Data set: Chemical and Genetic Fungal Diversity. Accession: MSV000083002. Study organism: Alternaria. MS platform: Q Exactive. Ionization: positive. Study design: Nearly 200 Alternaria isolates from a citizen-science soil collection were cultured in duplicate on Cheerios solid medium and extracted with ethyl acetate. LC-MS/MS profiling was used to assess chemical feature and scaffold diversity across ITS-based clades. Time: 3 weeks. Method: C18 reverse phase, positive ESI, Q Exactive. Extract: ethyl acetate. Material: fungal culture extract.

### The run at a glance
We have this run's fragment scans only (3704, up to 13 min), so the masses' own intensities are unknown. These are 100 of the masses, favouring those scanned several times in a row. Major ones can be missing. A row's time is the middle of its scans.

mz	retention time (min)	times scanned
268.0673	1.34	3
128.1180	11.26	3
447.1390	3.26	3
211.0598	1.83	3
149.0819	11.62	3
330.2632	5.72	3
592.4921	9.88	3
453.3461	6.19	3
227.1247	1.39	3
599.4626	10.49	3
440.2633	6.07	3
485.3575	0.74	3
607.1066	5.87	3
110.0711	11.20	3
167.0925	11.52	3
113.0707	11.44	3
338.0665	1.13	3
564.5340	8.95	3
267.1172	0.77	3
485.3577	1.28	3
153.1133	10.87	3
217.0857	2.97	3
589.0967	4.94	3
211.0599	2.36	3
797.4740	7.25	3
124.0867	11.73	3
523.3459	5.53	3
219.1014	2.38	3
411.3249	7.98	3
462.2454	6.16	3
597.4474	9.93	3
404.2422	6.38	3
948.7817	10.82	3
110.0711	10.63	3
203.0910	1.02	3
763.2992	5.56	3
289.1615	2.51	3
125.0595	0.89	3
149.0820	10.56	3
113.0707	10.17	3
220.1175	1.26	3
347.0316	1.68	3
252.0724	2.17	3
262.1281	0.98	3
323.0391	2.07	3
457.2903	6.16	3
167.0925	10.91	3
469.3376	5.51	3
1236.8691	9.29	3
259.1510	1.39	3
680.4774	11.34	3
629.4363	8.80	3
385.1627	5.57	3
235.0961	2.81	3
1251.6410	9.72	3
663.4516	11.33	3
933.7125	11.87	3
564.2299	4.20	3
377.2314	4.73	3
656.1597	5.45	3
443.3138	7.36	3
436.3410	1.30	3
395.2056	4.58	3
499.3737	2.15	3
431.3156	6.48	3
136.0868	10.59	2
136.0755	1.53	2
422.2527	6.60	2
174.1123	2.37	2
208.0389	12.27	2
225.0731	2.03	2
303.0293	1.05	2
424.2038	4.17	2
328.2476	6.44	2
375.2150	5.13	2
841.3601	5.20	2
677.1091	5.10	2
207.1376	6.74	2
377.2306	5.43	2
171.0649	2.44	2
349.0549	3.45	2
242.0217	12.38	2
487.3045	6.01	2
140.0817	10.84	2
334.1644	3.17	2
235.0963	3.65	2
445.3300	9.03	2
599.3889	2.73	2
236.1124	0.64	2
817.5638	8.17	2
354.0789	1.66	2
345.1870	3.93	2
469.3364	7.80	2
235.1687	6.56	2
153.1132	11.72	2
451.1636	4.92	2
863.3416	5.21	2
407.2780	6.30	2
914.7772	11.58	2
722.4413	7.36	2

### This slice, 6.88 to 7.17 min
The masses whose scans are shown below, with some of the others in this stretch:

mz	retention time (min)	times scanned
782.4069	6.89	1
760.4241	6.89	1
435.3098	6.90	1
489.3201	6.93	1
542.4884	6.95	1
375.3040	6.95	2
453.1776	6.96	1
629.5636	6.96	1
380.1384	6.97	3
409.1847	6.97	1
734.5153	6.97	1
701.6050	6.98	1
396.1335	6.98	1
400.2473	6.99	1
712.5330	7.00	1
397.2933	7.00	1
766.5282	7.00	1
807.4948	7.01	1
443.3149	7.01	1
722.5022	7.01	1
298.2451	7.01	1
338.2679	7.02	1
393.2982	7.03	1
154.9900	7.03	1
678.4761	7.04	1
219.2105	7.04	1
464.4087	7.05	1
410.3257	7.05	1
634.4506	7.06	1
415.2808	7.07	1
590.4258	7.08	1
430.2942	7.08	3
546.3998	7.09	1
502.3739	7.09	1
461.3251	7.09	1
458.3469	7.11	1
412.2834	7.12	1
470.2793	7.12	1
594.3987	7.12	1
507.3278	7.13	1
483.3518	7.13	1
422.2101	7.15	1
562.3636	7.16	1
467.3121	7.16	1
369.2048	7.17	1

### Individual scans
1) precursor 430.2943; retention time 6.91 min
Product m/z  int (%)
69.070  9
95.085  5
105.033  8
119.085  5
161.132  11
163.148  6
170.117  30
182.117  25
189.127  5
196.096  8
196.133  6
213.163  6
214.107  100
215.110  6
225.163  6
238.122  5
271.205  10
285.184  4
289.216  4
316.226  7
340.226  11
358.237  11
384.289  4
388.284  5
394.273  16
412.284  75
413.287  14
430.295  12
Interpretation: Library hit: CCC(C)c1c(O)c(C(=O)C2C3C(C)CC(C)CC3C=CC2C2(C)OC2C)c(O)n1C; C26H39NO4; [M+H]+.
Peak formulas, by exact mass:
  69.070 C5H9+
  95.085 C7H11+
  119.085 C9H11+
  161.132 C12H17+
  163.148 C12H19+
  170.117 C9H16NO2+
  182.117 C10H16NO2+
  189.127 C13H17O+
  196.096 C10H14NO3+
  196.133 C11H18NO2+
  213.163 C16H21+
  214.107 C10H16NO4+
  225.163 C17H21+
  285.184 C19H25O2+
  316.226 C20H30NO2+
  340.226 C22H30NO2+
  358.237 C22H32NO3+
  384.289 C25H38NO2+
  388.284 C24H38NO3+
  394.273 C26H36NO2+
  412.284 C26H38NO3+
  430.295 precursor

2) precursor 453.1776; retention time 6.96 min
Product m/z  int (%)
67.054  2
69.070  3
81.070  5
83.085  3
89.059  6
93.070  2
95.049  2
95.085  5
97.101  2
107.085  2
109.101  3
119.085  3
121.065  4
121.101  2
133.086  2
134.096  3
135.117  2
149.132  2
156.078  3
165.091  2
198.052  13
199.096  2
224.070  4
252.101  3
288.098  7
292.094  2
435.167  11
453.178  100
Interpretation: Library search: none. Formula: undetermined. Neutral losses: H2O to 435.167. Fragments with one fitting formula: 165.091 C10H13O2+, 149.132 C11H17+, 135.117 C10H15+, 134.096 C9H12N+, 133.086 C6H13O3+, 121.101 C9H13+, 121.065 C8H9O+, 119.085 C9H11+, 109.101 C8H13+, 107.085 C8H11+, 97.101 C7H13+, 95.085 C7H11+, 95.049 C6H7O+, 93.070 C7H9+, 89.059 C4H9O2+, 83.085 C6H11+, 81.070 C6H9+, 69.070 C5H9+, 67.054 C5H7+. Often a marker: 133.086 (polyethylene glycol unit), 89.059 (polyethylene glycol unit); isomers are possible.

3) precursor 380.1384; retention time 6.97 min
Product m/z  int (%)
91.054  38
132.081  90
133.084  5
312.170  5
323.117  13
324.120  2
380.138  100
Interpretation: The ion is C24H18N3O2+. (p = 0.99). Class: Pyrimidodiazepines.
Peak formulas, by exact mass:
  91.054 C7H7+
  132.081 C9H10N+
  323.117 C22H15N2O+
  380.138 precursor

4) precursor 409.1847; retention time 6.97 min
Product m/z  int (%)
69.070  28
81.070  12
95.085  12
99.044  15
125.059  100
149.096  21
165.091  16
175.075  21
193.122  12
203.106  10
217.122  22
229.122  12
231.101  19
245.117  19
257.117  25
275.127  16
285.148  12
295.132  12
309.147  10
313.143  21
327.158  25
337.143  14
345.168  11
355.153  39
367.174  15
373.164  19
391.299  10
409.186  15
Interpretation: C21H29O8+; most likely C21H28O8 as [M+H]+. No structure assigned. (p = 0.94).
Peak formulas, by exact mass:
  69.070 C5H9+
  81.070 C6H9+
  95.085 C7H11+
  99.044 C5H7O2+
  125.059 C7H9O2+
  149.096 C10H13O+
  165.091 C10H13O2+
  175.075 C11H11O2+
  193.122 C12H17O2+
  203.106 C13H15O2+
  217.122 C14H17O2+
  229.122 C15H17O2+
  231.101 C14H15O3+
  245.117 C15H17O3+
  257.117 C16H17O3+
  275.127 C16H19O4+
  285.148 C18H21O3+
  295.132 C19H19O3+
  309.147 C20H21O3+
  313.143 C19H21O4+
  327.158 C20H23O4+
  337.143 C21H21O4+
  345.168 C20H25O5+
  355.153 C21H23O5+
  367.174 C19H27O7+
  373.164 C21H25O6+
  409.186 precursor

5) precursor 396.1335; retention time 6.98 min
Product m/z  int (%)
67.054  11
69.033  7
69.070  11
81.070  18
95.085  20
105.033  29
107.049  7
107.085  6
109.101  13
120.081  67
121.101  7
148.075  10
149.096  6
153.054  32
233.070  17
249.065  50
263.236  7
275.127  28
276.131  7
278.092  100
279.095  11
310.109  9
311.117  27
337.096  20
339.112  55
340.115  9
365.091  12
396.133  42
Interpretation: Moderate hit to 6'-methyl-3-phenylspiro[oxirane-2,7'-quinazolino[3,2-a][1,4]benzodiazepine]-5',13'-dione, CN1C(=O)c2ccccc2-n2c(nc3ccccc3c2=O)C12OC2c1ccccc1; C24H17N3O3 as [M+H]+. The formula is firmer than the structure.
Peak formulas, by exact mass:
  105.033 C7H5O+
  107.049 C7H7O+
  120.081 C8H10N+
  148.075 C9H10NO+
  233.070 C15H9N2O+
  249.065 C15H9N2O2+
  278.092 C16H12N3O2+
  311.117 C21H15N2O+
  337.096 C22H13N2O2+
  339.112 C22H15N2O2+
  365.091 C23H13N2O3+
  396.133 precursor

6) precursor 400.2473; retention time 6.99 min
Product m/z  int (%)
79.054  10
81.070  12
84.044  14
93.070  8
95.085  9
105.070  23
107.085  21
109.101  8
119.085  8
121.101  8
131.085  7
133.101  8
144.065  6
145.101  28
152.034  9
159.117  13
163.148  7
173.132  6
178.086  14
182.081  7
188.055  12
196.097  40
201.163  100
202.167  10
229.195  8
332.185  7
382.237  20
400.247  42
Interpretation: Formula C24H33NO4, ion [M+H]+. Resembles Altersetin (CC=CC=CC1C=CC2CC(C)CCC2C1(C)C(O)=C1C(=O)C(C(C)O)N=C1O) but not peak for peak; possibly an isomer. Could also be CC=CC=CC1C=CC2CC(C)CCC2C1(C)C(=O)c1c(O)[nH]c(C(C)O)c1O. Compound class: Organoheterocyclic compounds > Pyrrolines.
Peak formulas, by exact mass:
  79.054 C6H7+
  81.070 C6H9+
  84.044 C4H6NO+
  93.070 C7H9+
  95.085 C7H11+
  105.070 C8H9+
  107.085 C8H11+
  109.101 C8H13+
  119.085 C9H11+
  121.101 C9H13+
  131.085 C10H11+
  133.101 C10H13+
  145.101 C11H13+
  152.034 C7H6NO3+
  159.117 C12H15+
  163.148 C12H19+
  173.132 C13H17+
  178.086 C10H12NO2+
  182.081 C9H12NO3+
  196.097 C10H14NO3+
  201.163 C15H21+
  332.185 C19H26NO4+
  382.237 C24H32NO3+
  400.247 precursor

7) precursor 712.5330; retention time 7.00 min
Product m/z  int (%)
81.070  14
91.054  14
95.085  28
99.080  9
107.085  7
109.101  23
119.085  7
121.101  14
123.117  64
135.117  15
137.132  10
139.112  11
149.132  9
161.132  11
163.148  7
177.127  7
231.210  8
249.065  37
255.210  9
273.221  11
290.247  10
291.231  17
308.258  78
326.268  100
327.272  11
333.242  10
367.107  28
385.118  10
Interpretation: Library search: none. Formula: undetermined. Fragments with one fitting formula: 163.148 C12H19+, 161.132 C12H17+, 149.132 C11H17+, 139.112 C9H15O+, 137.132 C10H17+, 135.117 C10H15+, 123.117 C9H15+, 121.101 C9H13+, 119.085 C9H11+, 109.101 C8H13+, 107.085 C8H11+, 99.080 C6H11O+, 95.085 C7H11+, 91.054 C7H7+, 81.070 C6H9+.

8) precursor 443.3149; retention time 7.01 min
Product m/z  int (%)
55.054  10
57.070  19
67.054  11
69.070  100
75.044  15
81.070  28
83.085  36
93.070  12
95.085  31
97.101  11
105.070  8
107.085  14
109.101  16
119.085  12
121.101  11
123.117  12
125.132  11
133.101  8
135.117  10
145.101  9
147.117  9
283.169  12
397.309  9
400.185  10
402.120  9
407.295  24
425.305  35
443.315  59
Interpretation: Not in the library, but it fragments like Ergosterol peroxide (CC(C)C(C)C=CC(C)C1CCC2C1(C)CCC1C23C=CC2(CC(O)CCC12C)OO3) offset by +13.9793 = +O -H2. Likely C28H42O4, observed as [M+H]+. The link is tentative.
Peak formulas, by exact mass:
  55.054 C4H7+
  57.070 C4H9+
  67.054 C5H7+
  69.070 C5H9+
  81.070 C6H9+
  83.085 C6H11+
  93.070 C7H9+
  95.085 C7H11+
  97.101 C7H13+
  105.070 C8H9+
  107.085 C8H11+
  109.101 C8H13+
  119.085 C9H11+
  121.101 C9H13+
  123.117 C9H15+
  133.101 C10H13+
  135.117 C10H15+
  145.101 C11H13+
  147.117 C11H15+
  283.169 C19H23O2+
  425.305 C28H41O3+
  443.315 precursor

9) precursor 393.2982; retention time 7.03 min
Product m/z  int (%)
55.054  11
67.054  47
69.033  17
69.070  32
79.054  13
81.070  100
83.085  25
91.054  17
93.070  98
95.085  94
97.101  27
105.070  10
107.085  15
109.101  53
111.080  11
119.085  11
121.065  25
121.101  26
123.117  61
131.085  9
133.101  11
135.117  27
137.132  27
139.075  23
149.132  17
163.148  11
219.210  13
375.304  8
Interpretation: C22H42NaO4+; most likely C22H42O4 as [M+Na]+. No structure assigned. (p = 0.81).
Ranked candidates for C22H42O4 [M+Na]+:
  Docosanedioate, O=C(O)CCCCCCCCCCCCCCCCCCCCC(=O)O: 0.18
  not listed: 0.82
Peak formulas, by exact mass:
  55.054 C4H7+
  67.054 C5H7+
  69.033 C4H5O+
  69.070 C5H9+
  79.054 C6H7+
  81.070 C6H9+
  83.085 C6H11+
  91.054 C7H7+
  93.070 C7H9+
  95.085 C7H11+
  97.101 C7H13+
  105.070 C8H9+
  107.085 C8H11+
  109.101 C8H13+
  111.080 C7H11O+
  119.085 C9H11+
  121.065 C8H9O+
  121.101 C9H13+
  123.117 C9H15+
  131.085 C10H11+
  133.101 C10H13+
  135.117 C10H15+
  137.132 C10H17+
  139.075 C8H11O2+
  149.132 C11H17+
  163.148 C12H19+
  219.210 C16H27+

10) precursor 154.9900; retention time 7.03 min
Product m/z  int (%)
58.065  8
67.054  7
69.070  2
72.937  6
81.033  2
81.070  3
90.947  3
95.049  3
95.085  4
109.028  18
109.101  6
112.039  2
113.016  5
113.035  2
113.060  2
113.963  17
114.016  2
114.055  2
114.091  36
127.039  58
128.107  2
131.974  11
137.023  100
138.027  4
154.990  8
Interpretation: Likely iron adduct ion: FeC4H7N2O+. A better scan would help confirm this. (p = 0.91)

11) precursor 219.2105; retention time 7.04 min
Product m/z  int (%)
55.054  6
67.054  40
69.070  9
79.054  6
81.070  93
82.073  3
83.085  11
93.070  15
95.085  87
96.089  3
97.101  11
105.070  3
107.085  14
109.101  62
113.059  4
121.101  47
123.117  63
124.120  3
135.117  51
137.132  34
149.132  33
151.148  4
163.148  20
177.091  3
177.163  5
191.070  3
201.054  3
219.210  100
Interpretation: The ion is C16H27+. (p = 0.99).
Peak formulas, by exact mass:
  55.054 C4H7+
  67.054 C5H7+
  69.070 C5H9+
  79.054 C6H7+
  81.070 C6H9+
  83.085 C6H11+
  93.070 C7H9+
  95.085 C7H11+
  97.101 C7H13+
  107.085 C8H11+
  109.101 C8H13+
  121.101 C9H13+
  123.117 C9H15+
  135.117 C10H15+
  137.132 C10H17+
  149.132 C11H17+
  163.148 C12H19+
  177.163 C13H21+
  219.210 precursor

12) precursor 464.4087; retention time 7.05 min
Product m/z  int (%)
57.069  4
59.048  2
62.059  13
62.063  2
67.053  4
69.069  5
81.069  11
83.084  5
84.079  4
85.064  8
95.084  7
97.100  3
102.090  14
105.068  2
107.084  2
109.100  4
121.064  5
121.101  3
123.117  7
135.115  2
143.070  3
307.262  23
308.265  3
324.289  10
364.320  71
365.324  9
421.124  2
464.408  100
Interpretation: C29H54NO3+; most likely C29H53NO3 as [M+H]+. No structure assigned. (p = 0.80). Class: Fatty Acyls.
Ranked candidates for C29H53NO3 [M+H]+:
  CCCCCC=CCC=CCCCCCCCC(=O)OCCN1C(C)(C)CC(O)CC1(C)C (in silico): 0.20
  not listed: 0.80
Peak formulas, by exact mass:
  57.069 C4H9+
  62.059 C2H8NO+
  67.053 C5H7+
  69.069 C5H9+
  121.064 C8H9O+
  121.101 C9H13+
  123.117 C9H15+
  143.070 C7H11O3+
  307.262 C20H35O2+
  324.289 C20H38NO2+
  364.320 C23H42NO2+
  464.408 precursor

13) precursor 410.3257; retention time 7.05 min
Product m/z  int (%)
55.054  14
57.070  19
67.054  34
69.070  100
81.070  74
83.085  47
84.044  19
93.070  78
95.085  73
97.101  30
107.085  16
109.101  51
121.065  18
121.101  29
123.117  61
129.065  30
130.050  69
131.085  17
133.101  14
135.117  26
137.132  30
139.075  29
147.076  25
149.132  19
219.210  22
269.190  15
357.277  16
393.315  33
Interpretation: The ion is C24H44NO4+. (p = 0.99).
Peak formulas, by exact mass:
  55.054 C4H7+
  57.070 C4H9+
  67.054 C5H7+
  69.070 C5H9+
  81.070 C6H9+
  83.085 C6H11+
  93.070 C7H9+
  95.085 C7H11+
  97.101 C7H13+
  107.085 C8H11+
  109.101 C8H13+
  121.065 C8H9O+
  121.101 C9H13+
  123.117 C9H15+
  131.085 C10H11+
  133.101 C10H13+
  135.117 C10H15+
  137.132 C10H17+
  139.075 C8H11O2+
  149.132 C11H17+
  219.210 C16H27+
  357.277 C24H37O2+

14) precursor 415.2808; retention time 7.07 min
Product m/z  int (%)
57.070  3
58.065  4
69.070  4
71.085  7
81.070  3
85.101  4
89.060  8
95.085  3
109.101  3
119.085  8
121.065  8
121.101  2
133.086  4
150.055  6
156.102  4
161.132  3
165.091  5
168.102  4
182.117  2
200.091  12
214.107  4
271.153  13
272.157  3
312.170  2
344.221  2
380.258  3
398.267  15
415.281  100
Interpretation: Comes out with scan 9, and the two masses fit one molecule, C22H42O4, as [M+Na]+ there and [M+2Na-H]+ here. From this scan alone: Tentative composition C24H40NaO4+. (p = 0.68).
Peak formulas, by exact mass:
  57.070 C4H9+
  69.070 C5H9+
  71.085 C5H11+
  81.070 C6H9+
  85.101 C6H13+
  95.085 C7H11+
  109.101 C8H13+
  119.085 C9H11+
  121.065 C8H9O+
  121.101 C9H13+
  161.132 C12H17+
  165.091 C10H13O2+
  415.281 precursor

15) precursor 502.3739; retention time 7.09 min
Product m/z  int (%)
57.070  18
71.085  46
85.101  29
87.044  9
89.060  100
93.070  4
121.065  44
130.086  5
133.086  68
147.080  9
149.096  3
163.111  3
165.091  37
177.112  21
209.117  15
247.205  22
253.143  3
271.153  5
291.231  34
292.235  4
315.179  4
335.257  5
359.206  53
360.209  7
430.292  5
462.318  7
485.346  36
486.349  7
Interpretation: C27H52NO7+; most likely C27H48O7 as [M+NH4]+. No structure assigned. (p = 0.98). Class: Benzene and substituted derivatives.
Ranked candidates for C27H48O7 [M+NH4]+:
  CCCCCCC(C)(C)c1ccc(OCCOCCOCCOCCOCCOCCO)cc1: 0.21
  CCCCCCCCCc1ccc(OCCOCCOCCOCCOCCOCCO)cc1: 0.14
  not listed: 0.65
Peak formulas, by exact mass:
  57.070 C4H9+
  71.085 C5H11+
  85.101 C6H13+
  87.044 C4H7O2+
  93.070 C7H9+
  121.065 C8H9O+
  147.080 C10H11O+
  165.091 C10H13O2+
  209.117 C12H17O3+
  247.205 C17H27O+
  271.153 C14H23O5+
  359.206 C18H31O7+
  485.346 C27H49O7+

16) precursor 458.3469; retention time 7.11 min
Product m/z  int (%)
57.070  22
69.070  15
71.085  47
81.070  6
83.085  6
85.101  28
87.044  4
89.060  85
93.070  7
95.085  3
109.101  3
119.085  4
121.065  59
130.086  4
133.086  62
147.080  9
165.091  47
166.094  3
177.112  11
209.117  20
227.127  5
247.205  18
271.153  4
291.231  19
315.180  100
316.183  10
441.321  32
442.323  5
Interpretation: C25H48NO6+; most likely C25H44O6 as [M+NH4]+. No structure assigned. (p = 0.98). Class: Benzene and substituted derivatives.
Ranked candidates for C25H44O6 [M+NH4]+:
  CCCCCCC(C)(C)c1ccc(OCCOCCOCCOCCOCCO)cc1: 0.28
  CCCCCCCCCc1ccc(OCCOCCOCCOCCOCCO)cc1: 0.14
  not listed: 0.58
Peak formulas, by exact mass:
  57.070 C4H9+
  69.070 C5H9+
  71.085 C5H11+
  81.070 C6H9+
  83.085 C6H11+
  85.101 C6H13+
  93.070 C7H9+
  121.065 C8H9O+
  147.080 C10H11O+
  165.091 C10H13O2+
  209.117 C12H17O3+
  227.127 C12H19O4+
  247.205 C17H27O+
  315.180 C16H27O6+
  441.321 C25H45O6+

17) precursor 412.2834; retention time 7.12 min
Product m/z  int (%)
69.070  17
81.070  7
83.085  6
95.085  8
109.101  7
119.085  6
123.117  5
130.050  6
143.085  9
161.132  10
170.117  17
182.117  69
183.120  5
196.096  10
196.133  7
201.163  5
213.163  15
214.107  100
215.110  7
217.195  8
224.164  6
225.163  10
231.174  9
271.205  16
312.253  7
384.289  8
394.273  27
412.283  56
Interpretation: The ion is C26H38NO3+. (p = 0.99). Class: Prenol lipids.
Peak formulas, by exact mass:
  69.070 C5H9+
  81.070 C6H9+
  83.085 C6H11+
  95.085 C7H11+
  109.101 C8H13+
  119.085 C9H11+
  123.117 C9H15+
  130.050 C5H8NO3+
  143.085 C11H11+
  161.132 C12H17+
  170.117 C9H16NO2+
  182.117 C10H16NO2+
  196.096 C10H14NO3+
  196.133 C11H18NO2+
  201.163 C15H21+
  213.163 C16H21+
  217.195 C16H25+
  224.164 C13H22NO2+
  225.163 C17H21+
  231.174 C16H23O+
  271.205 C19H27O+
  312.253 C18H34NO3+
  384.289 C25H38NO2+
  394.273 C26H36NO2+
  412.283 precursor

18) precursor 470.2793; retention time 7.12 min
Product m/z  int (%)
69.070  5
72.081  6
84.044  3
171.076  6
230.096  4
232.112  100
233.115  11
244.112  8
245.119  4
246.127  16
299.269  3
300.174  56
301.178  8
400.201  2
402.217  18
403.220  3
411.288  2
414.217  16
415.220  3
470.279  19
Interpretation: C30H36N3O2+; most likely C30H35N3O2 as [M+H]+. No structure assigned. (p = 0.79).
Peak formulas, by exact mass:
  69.070 C5H9+
  72.081 C4H10N+
  230.096 C17H12N+
  232.112 C17H14N+
  244.112 C18H14N+
  246.127 C18H16N+
  300.174 C22H22N+
  402.217 C25H28N3O2+
  414.217 C26H28N3O2+
  470.279 precursor

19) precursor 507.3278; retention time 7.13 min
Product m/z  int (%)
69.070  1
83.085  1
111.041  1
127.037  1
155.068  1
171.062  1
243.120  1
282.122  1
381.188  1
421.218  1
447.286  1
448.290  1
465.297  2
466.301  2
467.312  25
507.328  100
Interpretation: Elutes with scan 15, and the two masses fit one molecule, C27H48O7, as [M+NH4]+ there and [M+Na]+ here. So this ion is probably C27H48NaO7+.

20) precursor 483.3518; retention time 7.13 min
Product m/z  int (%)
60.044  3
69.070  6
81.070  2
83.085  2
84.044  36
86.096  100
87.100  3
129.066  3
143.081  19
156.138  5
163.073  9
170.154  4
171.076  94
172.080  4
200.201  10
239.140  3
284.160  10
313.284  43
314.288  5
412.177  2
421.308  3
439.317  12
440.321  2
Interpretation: Tentative composition C25H47N4O5+. (p = 0.70).
Peak formulas, by exact mass:
  69.070 C5H9+
  84.044 C4H6NO+
  86.096 C5H12N+
  143.081 C6H11N2O2+
  156.138 C9H18NO+
  171.076 C7H11N2O3+
  200.201 C12H26NO+
  284.160 C13H22N3O4+
  313.284 C18H37N2O2+
  439.317 C24H43N2O5+

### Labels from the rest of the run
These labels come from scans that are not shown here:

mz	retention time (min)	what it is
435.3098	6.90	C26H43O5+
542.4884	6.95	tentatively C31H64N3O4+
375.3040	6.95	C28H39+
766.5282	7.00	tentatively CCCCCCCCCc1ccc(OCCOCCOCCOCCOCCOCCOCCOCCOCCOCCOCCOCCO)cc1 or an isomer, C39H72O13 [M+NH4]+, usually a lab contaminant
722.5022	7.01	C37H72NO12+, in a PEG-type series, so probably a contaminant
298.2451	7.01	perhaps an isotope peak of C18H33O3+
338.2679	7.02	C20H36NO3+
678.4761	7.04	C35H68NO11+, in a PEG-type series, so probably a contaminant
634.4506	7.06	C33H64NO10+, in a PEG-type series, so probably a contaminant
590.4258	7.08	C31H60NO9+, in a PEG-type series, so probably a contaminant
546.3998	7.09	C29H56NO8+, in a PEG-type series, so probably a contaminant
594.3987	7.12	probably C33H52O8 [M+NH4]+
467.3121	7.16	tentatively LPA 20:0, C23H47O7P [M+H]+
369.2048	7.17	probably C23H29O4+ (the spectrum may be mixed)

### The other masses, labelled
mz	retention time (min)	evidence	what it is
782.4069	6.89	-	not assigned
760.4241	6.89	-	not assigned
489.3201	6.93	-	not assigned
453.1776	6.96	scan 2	not assigned
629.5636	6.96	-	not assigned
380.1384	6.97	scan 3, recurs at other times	C24H18N3O2+ (perhaps background, or a peak's tail)
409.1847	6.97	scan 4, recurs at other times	probably C21H28O8 [M+H]+ (perhaps background, or a peak's tail)
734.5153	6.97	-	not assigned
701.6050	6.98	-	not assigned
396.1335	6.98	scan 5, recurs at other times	tentatively 6'-methyl-3-phenylspiro[oxirane-2,7'-quinazolino[3,2-a][1,4]benzodiazepine]-5',13'-dione or an isomer, C24H17N3O3 [M+H]+ (perhaps background, or a peak's tail)
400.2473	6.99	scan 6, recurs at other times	tentatively Altersetin or an isomer, C24H33NO4 [M+H]+ (perhaps background, or a peak's tail)
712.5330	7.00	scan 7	not assigned
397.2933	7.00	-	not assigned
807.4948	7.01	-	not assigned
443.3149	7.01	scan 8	probably C28H42O4 [M+H]+
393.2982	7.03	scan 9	probably C22H42O4 [M+Na]+
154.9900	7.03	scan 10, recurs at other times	probably an iron adduct ion (perhaps background, or a peak's tail)
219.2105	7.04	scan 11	C16H27+
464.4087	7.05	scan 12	probably C29H53NO3 [M+H]+
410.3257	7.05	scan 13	C24H44NO4+
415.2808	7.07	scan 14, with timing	tentatively C24H40NaO4+, though it may just be [M+2Na-H]+ of the molecule that gives 393.2982 (C22H42O4)
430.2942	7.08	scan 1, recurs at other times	putatively CCC(C)c1c(O)c(C(=O)C2C3C(C)CC(C)CC3C=CC2C2(C)OC2C)c(O)n1C, C26H39NO4 [M+H]+ (perhaps background, or a peak's tail)
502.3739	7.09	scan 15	probably C27H48O7 [M+NH4]+, in a PEG-type series, so probably a contaminant
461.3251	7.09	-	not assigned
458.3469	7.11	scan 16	probably C25H44O6 [M+NH4]+
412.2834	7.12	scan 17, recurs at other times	C26H38NO3+ (perhaps background, or a peak's tail)
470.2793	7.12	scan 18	probably C30H35N3O2 [M+H]+
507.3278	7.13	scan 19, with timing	probably [M+Na]+ of the molecule that gives 502.3739 (C27H48O7), in a PEG-type series, so probably a contaminant
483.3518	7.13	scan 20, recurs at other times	tentatively C25H47N4O5+ (perhaps background, or a peak's tail)
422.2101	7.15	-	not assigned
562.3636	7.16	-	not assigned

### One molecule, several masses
- At 7.09 min, 2 masses probably come from one molecule, C27H48O7, in a PEG-type series, so probably a contaminant: 502.3739 [M+NH4]+ and 507.3278 [M+Na]+.